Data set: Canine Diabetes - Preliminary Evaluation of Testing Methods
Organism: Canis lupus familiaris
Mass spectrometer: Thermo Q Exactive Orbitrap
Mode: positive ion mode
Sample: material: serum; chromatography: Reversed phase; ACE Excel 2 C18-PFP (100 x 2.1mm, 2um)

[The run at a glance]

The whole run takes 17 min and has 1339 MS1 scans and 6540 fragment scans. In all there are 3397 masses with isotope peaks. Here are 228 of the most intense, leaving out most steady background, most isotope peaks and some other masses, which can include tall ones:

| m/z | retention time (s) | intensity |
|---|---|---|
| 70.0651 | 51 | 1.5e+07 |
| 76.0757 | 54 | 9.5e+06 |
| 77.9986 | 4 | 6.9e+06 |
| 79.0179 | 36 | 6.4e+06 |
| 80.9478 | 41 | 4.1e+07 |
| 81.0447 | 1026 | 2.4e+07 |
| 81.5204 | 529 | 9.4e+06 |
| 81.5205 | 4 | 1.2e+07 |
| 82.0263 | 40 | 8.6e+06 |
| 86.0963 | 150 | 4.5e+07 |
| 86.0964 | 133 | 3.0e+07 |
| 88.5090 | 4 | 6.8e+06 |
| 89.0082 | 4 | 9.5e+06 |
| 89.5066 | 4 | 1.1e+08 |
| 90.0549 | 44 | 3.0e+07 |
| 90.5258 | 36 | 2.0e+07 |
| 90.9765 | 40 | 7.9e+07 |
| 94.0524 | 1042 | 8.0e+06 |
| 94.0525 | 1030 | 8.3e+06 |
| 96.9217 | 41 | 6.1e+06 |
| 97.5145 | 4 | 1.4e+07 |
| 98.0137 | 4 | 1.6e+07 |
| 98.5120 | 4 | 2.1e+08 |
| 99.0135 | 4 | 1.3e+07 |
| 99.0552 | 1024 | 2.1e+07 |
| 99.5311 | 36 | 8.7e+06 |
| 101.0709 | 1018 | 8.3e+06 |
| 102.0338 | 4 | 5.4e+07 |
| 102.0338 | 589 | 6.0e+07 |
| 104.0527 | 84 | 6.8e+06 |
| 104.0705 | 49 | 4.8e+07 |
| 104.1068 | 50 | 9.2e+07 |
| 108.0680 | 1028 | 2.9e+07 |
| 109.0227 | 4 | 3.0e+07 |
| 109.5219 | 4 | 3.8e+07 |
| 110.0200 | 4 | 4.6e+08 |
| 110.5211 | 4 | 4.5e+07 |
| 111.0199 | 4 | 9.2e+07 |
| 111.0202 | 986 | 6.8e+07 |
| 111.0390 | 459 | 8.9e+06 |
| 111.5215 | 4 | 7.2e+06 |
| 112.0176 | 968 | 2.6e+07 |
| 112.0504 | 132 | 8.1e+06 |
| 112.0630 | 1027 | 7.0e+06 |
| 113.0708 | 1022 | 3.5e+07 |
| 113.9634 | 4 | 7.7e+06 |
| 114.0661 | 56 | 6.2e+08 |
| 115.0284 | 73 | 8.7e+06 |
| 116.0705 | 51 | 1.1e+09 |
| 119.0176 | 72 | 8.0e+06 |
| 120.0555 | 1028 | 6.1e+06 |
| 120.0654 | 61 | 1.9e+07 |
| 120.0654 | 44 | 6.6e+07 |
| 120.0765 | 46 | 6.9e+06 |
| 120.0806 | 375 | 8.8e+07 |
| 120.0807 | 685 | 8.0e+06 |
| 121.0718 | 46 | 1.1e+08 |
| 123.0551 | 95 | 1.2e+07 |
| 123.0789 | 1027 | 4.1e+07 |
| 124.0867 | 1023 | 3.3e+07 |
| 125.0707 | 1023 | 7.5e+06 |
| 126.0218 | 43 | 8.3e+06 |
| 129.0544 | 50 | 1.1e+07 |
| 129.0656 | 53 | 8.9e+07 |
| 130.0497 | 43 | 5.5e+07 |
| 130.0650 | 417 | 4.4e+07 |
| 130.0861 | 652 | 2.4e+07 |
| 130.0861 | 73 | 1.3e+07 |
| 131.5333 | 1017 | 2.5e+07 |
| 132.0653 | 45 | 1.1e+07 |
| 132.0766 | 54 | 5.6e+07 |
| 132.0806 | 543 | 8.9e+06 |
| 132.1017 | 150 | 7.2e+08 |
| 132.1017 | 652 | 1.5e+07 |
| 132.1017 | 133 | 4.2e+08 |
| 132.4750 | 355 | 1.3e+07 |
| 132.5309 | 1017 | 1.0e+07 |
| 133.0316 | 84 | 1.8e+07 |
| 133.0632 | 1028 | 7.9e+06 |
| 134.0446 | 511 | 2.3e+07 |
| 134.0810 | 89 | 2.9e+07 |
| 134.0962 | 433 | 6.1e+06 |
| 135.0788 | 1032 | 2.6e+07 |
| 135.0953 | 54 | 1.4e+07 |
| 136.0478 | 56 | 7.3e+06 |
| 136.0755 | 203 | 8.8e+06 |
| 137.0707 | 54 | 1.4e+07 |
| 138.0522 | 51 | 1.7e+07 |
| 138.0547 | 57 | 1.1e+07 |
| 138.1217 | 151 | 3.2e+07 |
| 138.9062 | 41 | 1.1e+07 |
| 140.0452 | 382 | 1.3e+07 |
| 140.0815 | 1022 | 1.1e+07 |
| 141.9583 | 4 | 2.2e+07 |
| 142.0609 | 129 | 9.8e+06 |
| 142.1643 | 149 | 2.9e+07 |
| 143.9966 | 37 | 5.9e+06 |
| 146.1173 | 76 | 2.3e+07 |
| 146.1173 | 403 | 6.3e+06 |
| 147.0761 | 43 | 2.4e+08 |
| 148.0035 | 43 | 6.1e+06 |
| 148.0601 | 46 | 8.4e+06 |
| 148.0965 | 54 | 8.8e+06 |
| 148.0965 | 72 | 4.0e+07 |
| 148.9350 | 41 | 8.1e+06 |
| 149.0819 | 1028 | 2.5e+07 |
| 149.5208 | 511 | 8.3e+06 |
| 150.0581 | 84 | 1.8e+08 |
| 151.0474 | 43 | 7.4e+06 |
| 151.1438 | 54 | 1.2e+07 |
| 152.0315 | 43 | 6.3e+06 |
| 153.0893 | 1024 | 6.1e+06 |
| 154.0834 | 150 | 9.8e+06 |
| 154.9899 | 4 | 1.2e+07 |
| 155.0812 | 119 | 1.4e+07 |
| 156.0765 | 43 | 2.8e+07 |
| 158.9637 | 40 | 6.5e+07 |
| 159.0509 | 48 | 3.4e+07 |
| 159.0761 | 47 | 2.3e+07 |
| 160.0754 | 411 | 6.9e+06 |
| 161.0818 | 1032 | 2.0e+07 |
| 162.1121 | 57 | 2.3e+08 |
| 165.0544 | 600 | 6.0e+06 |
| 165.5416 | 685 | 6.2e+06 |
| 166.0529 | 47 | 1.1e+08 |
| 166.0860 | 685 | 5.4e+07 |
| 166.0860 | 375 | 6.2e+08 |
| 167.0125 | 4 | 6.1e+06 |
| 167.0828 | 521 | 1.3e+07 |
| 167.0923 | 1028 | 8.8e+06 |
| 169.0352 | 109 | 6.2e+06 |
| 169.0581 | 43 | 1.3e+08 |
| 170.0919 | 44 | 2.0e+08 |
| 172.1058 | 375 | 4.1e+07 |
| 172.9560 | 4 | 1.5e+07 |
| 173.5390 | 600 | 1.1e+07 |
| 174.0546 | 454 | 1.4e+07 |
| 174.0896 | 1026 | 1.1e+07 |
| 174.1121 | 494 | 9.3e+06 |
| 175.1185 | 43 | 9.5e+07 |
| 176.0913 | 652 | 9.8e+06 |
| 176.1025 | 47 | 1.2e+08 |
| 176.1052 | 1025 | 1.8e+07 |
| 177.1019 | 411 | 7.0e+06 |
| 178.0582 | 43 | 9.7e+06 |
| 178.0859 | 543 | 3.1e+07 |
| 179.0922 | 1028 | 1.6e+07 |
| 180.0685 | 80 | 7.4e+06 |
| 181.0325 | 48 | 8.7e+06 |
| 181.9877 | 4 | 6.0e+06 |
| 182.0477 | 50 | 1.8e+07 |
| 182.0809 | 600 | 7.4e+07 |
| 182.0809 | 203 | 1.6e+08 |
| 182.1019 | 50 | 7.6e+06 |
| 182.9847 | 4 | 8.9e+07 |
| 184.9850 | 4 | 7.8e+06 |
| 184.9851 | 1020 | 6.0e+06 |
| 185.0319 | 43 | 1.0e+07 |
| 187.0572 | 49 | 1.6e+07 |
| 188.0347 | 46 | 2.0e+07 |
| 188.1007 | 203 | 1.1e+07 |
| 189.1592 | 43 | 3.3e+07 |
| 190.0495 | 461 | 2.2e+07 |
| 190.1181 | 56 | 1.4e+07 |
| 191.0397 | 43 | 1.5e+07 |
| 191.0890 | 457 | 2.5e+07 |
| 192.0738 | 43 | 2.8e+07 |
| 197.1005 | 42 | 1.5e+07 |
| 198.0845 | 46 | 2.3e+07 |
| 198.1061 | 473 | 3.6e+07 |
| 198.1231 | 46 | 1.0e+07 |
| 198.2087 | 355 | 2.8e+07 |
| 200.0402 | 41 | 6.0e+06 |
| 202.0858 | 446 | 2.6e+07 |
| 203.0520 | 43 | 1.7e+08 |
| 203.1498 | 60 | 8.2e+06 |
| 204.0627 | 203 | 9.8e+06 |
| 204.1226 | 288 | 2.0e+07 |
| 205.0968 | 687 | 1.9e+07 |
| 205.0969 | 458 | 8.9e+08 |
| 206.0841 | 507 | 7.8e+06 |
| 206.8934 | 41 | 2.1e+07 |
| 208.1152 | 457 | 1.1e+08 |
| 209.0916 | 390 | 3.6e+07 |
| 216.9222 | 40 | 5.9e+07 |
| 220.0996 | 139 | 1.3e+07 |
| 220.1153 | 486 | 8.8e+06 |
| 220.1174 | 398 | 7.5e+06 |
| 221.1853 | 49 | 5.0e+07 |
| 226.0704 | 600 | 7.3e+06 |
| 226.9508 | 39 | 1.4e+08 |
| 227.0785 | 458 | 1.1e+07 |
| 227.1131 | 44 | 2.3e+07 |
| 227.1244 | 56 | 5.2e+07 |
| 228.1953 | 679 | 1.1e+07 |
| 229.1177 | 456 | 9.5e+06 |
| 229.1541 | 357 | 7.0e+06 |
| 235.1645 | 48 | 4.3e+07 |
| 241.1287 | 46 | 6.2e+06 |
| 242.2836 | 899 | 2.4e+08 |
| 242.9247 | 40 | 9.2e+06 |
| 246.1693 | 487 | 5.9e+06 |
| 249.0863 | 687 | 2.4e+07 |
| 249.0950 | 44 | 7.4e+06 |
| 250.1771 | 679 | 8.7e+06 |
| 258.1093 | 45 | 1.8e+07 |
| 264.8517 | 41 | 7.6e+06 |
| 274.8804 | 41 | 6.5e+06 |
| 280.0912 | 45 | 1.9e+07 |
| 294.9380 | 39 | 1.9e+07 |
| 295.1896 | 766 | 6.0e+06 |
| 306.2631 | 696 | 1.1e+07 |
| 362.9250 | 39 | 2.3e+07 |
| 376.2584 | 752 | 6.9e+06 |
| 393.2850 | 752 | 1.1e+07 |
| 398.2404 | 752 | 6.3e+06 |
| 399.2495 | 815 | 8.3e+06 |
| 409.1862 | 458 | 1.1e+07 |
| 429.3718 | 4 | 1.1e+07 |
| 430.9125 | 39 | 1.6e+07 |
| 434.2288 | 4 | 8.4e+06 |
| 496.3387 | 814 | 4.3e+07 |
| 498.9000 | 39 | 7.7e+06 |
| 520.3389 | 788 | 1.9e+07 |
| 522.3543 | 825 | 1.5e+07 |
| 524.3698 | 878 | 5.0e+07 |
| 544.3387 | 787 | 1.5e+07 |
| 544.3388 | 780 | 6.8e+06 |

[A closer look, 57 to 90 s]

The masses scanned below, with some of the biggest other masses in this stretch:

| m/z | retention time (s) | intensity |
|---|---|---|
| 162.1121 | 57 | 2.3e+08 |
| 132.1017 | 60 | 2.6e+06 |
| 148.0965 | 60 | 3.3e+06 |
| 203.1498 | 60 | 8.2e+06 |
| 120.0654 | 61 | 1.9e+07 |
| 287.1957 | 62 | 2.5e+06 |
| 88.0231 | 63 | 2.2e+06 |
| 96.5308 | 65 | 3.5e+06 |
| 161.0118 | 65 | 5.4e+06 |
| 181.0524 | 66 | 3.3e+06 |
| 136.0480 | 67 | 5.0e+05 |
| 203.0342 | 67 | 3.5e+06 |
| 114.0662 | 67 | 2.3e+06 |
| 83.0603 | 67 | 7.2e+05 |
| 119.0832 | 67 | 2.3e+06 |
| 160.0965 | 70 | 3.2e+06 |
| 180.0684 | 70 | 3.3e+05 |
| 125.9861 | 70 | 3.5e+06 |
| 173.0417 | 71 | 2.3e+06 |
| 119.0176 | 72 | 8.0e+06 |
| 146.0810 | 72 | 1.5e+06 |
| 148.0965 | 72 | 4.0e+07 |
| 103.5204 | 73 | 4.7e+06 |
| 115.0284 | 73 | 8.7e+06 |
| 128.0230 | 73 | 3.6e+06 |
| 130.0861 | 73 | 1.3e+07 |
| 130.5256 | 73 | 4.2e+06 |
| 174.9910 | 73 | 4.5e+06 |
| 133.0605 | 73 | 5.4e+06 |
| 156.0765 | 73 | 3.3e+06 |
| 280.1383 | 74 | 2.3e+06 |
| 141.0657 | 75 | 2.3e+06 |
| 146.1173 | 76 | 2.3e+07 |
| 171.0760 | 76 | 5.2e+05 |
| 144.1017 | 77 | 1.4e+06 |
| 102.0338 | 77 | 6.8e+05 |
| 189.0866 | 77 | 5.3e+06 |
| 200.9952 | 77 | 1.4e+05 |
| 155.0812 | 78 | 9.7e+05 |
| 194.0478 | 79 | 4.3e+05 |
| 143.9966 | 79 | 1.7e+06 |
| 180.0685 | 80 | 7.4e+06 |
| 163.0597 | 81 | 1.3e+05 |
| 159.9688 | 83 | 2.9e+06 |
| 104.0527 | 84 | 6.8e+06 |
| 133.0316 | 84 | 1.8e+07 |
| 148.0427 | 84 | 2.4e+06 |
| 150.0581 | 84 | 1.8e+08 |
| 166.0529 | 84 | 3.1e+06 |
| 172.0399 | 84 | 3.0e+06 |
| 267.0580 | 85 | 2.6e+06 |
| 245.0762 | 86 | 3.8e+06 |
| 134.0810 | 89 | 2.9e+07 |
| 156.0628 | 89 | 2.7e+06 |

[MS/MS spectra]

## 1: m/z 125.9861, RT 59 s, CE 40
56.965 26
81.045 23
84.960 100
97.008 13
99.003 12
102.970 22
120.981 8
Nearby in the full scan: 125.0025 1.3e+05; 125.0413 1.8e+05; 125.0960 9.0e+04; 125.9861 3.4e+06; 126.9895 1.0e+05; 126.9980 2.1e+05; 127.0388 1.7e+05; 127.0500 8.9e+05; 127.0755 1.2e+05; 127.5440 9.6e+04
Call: Likely calcium adduct ion: CaC3H4NO2+.

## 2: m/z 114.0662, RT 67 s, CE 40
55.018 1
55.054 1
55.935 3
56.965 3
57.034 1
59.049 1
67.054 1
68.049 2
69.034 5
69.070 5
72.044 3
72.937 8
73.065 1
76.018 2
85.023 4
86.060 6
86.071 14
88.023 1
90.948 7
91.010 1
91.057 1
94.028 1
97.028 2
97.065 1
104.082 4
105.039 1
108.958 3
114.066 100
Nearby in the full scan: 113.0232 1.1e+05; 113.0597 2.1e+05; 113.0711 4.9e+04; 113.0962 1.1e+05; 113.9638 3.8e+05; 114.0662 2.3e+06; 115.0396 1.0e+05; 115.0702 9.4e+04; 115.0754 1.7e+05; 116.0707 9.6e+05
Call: Ion formula probably C4H8N3O+. Possibly formed in the source.

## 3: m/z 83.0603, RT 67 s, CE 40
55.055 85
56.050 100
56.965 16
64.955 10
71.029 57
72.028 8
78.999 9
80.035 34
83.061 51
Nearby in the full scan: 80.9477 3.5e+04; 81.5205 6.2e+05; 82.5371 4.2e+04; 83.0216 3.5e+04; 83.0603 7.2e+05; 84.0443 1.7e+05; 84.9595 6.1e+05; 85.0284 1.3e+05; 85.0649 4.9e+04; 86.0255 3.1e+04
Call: Composition C4H7N2+; not identified further. Possibly formed in the source.

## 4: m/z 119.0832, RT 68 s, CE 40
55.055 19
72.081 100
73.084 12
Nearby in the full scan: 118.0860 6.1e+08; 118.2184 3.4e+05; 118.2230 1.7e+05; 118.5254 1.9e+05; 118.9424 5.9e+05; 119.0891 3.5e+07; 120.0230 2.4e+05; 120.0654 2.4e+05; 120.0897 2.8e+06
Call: Formula: undetermined. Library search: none. The spectrum may be mixed.

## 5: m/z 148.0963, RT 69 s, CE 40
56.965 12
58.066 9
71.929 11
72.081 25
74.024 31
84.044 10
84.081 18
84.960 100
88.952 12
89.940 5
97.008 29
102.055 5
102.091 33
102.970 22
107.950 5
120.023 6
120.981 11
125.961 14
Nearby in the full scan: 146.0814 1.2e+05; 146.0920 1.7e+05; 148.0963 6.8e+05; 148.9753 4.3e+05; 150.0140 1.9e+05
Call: Ion formula probably C6H14NO3+. Much of the strong signal is not assigned to this ion.

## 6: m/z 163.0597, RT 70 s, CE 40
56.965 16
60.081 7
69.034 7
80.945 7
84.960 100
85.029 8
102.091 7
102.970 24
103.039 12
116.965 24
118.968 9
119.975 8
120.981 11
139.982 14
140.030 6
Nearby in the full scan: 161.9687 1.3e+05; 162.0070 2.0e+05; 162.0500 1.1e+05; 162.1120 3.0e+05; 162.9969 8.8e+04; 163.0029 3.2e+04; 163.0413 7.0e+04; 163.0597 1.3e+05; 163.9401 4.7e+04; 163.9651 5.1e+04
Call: Ion formula probably C6H11O5+. Much of the strong signal is not assigned to this ion. The spectrum may be mixed.

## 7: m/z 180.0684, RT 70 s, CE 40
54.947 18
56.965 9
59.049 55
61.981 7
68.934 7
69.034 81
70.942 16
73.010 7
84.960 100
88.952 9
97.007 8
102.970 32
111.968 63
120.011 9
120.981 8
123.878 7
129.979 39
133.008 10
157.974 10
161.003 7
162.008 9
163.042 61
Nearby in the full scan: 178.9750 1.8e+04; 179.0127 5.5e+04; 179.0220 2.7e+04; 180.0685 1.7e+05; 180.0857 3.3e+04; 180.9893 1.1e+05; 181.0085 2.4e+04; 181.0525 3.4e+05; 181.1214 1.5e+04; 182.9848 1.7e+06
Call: Composition C6H14NO3S+; not identified further. A better scan would help confirm this. Much of the strong signal is not assigned to this ion.

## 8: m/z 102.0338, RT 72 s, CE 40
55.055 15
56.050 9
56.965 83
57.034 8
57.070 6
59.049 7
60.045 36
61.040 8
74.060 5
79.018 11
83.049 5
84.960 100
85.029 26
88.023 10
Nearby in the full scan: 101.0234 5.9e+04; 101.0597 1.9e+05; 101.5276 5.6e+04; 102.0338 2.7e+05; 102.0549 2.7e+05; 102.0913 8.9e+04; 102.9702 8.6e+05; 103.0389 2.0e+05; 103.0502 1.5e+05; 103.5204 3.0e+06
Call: Formula: undetermined. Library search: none. The spectrum may be mixed.

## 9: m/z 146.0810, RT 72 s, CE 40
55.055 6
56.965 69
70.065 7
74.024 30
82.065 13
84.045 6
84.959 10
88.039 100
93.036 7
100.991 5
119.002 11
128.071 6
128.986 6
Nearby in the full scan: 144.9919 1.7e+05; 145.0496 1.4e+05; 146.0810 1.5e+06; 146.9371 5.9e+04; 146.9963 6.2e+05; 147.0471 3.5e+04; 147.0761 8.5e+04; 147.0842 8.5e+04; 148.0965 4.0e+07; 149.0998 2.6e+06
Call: Composition C6H12NO3+; not identified further.
Peaks: 128.071 C6H10NO2+ (H2O lost); 88.039 C3H6NO2+ (C3H6O lost); 84.045 C4H6NO+ (C2H6O2 lost); 82.065 C5H8N+ (CH2O2 + H2O lost); 74.024 C2H4NO2+ (C4H8O lost); 70.065 C4H8N+ (C2H4O3 lost); 55.055 C4H7+ (C2H5NO3 lost)

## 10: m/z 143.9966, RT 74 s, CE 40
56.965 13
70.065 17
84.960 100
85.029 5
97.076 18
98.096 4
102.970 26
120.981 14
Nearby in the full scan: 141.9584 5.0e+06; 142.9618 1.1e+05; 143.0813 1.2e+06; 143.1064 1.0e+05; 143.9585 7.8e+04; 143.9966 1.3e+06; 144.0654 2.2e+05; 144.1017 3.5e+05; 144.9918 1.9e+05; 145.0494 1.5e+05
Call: Likely calcium adduct ion: CaC4H5N2Na+.

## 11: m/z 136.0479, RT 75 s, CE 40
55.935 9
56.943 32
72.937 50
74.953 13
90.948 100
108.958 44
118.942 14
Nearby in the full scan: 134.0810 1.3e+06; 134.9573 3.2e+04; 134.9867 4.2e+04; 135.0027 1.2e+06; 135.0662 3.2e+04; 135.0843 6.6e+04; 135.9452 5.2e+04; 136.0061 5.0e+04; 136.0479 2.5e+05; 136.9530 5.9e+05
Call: Ion formula probably C4H7N3NaO+. Another ion of the same compound would help confirm this. Much of the strong signal is not assigned to this ion.

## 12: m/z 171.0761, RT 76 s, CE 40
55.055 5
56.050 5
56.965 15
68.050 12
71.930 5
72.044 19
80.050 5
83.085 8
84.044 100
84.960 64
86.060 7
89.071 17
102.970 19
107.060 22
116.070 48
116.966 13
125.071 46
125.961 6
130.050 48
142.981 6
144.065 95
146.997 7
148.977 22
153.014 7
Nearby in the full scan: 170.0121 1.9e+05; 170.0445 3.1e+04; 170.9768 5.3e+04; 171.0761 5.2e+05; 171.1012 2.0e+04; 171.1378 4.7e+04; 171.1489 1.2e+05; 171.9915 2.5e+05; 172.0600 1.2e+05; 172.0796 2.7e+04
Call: Composition C7H11N2O3+; not identified further. Likely class: Carboxylic acids and derivatives.
Peaks: 144.065 C6H10NO3+ (HCN lost); 130.050 C5H8NO3+ (C2H3N lost); 125.071 C6H9N2O+ (CH2O2 lost); 116.070 C5H10NO2+ (C2HNO lost); 107.060 C6H7N2+ (CH2O2 + H2O lost); 89.071 C3H9N2O+ (C4H2O2 lost); 86.060 C4H8NO+ (C3H3NO2 lost); 84.044 C4H6NO+ (C3H5NO2 lost); 83.085 C6H11+ (CN2O3 lost); 80.050 C5H6N+ (C2H5NO3 lost); 72.044 C3H6NO+ (C4H5NO2 lost); 68.050 C4H6N+; 56.050 C3H6N+; 55.055 C4H7+

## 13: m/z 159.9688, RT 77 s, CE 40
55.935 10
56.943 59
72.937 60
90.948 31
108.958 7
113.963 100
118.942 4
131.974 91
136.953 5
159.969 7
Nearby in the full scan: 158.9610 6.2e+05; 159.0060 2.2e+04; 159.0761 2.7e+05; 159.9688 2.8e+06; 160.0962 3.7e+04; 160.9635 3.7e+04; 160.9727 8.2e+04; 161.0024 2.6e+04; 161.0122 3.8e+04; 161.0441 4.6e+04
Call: Reads as inorganic or metal-containing ion.

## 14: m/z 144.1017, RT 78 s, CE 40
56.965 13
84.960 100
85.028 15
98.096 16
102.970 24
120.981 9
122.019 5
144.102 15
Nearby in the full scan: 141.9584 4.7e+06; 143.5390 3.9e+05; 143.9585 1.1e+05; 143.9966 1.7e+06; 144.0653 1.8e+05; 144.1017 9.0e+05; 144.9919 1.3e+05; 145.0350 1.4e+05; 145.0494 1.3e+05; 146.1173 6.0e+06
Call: Composition C7H14NO2+; not identified further. Much of the strong signal is not assigned to this ion. The spectrum may be mixed.

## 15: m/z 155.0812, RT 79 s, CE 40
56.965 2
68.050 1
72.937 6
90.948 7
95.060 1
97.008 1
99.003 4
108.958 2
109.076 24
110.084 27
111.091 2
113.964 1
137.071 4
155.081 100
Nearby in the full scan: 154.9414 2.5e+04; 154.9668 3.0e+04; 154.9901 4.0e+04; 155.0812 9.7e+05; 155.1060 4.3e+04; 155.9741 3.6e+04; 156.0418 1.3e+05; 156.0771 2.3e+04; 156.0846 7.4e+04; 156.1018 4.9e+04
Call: Composition C7H11N2O2+; not identified further.
Peaks: 155.081 precursor; 137.071 C7H9N2O+ (H2O lost); 111.091 C6H11N2+ (CO2 lost); 109.076 C6H9N2+ (CH2O2 lost); 95.060 C5H7N2+ (C2H4O2 lost); 68.050 C4H6N+ (C3H5NO2 lost)

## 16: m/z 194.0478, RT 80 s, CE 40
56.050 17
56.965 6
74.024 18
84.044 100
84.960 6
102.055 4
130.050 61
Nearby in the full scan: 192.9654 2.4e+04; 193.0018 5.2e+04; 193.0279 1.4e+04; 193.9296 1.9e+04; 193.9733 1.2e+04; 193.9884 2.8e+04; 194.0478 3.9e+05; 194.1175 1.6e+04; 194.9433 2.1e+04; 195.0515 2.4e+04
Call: C6H12NO4S+; most likely C6H11NO4S as [M+H]+. No structure assigned. Likely class: Carboxylic acids and derivatives.
Peaks: 130.050 C5H8NO3+ (CH4OS lost); 102.055 C4H8NO2+ (C2H4O2S lost); 84.044 C4H6NO+; 74.024 C2H4NO2+; 56.050 C3H6N+

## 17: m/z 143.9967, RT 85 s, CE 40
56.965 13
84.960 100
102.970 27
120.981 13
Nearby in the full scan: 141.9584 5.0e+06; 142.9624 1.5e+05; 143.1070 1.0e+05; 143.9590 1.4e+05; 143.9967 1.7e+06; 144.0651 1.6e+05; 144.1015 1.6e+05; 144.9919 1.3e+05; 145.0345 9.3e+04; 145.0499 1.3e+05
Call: Reads as inorganic or metal-containing ion.

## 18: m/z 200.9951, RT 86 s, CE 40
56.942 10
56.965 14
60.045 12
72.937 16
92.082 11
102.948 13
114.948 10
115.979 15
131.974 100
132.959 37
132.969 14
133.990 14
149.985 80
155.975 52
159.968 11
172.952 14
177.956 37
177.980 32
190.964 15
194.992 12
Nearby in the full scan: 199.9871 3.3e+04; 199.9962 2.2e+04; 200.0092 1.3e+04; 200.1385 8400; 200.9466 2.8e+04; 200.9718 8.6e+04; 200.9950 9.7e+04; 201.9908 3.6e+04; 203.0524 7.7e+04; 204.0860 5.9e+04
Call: Reads as inorganic or metal-containing ion. The spectrum may be mixed.

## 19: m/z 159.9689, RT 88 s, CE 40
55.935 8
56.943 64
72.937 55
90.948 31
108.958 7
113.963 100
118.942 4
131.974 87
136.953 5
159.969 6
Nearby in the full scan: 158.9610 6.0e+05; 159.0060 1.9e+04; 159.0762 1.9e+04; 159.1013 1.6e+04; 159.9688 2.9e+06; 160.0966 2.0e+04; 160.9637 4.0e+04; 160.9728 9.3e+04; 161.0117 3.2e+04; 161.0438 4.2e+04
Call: Reads as inorganic or metal-containing ion.

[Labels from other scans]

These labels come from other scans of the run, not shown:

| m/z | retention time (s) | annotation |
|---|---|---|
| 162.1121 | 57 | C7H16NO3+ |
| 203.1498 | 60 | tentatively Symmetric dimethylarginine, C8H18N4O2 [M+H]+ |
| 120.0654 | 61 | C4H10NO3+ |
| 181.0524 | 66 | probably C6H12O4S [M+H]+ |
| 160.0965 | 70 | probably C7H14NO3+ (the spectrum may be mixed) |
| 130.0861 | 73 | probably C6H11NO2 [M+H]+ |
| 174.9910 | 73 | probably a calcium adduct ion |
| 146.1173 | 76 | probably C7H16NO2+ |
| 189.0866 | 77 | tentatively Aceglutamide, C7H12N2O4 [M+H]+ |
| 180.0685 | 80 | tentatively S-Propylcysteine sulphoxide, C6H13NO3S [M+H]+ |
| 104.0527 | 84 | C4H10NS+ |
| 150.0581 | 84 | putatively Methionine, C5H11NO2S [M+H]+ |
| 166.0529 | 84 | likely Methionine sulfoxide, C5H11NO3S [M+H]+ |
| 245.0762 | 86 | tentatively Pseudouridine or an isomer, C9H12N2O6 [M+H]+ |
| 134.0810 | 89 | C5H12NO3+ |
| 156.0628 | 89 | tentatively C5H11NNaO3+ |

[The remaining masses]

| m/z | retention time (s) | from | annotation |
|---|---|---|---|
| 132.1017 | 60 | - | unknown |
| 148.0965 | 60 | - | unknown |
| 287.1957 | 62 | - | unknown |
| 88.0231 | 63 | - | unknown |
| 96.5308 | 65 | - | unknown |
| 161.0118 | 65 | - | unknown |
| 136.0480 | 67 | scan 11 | tentatively C4H7N3NaO+ (the spectrum may be mixed) |
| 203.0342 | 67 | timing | probably [M+Na]+ of the molecule that gives 181.0524 (C6H12O4S) |
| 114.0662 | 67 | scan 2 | tentatively C4H8N3O+ |
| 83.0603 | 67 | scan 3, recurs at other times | probably C4H7N2+ (perhaps background, or a peak's tail) |
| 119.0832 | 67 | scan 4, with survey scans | probably an isotope peak of 118.0861 |
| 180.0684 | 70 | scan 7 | probably C6H14NO3S+ (the spectrum may be mixed) |
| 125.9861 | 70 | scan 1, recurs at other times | probably a calcium adduct ion (perhaps background, or a peak's tail) |
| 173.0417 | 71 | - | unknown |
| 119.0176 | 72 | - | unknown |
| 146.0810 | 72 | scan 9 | C6H12NO3+ |
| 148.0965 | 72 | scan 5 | tentatively C6H14NO3+ (the spectrum may be mixed) |
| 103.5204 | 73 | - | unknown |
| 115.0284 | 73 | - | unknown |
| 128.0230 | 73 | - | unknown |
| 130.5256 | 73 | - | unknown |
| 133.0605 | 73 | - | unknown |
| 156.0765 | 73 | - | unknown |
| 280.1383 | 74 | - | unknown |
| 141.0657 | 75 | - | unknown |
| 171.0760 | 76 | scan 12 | C7H11N2O3+ |
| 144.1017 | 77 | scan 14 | probably C7H14NO2+ (the spectrum may be mixed) |
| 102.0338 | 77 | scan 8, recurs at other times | unknown (perhaps background, or a peak's tail) |
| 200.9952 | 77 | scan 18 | probably an inorganic or metal-containing ion |
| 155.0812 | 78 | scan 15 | C7H11N2O2+ |
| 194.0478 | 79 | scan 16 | probably C6H11NO4S [M+H]+ |
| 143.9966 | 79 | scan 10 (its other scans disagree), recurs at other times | probably a calcium adduct ion (perhaps background, or a peak's tail) |
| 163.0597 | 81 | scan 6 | tentatively C6H11O5+ (the spectrum may be mixed) |
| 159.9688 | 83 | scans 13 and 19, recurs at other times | probably an inorganic or metal-containing ion (perhaps background, or a peak's tail) |
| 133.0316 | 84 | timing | probably [M+H-NH3]+ of the molecule that gives 150.0581 (putatively Methionine) |
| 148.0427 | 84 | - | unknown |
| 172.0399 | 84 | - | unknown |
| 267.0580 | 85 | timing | probably [M+Na]+ of the molecule that gives 245.0762 (tentatively Pseudouridine or an isomer) |

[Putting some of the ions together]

- At 66 s, 2 masses probably come from one molecule, C6H12O4S: 181.0524 [M+H]+ and 203.0342 [M+Na]+.
- At 84 s, 2 masses probably come from one molecule, putatively Methionine (C5H11NO2S): 150.0581 [M+H]+ and 133.0316 [M+H-NH3]+.
- At 86 s, 2 masses probably come from one molecule, tentatively Pseudouridine or an isomer (C9H12N2O6): 245.0762 [M+H]+ and 267.0580 [M+Na]+.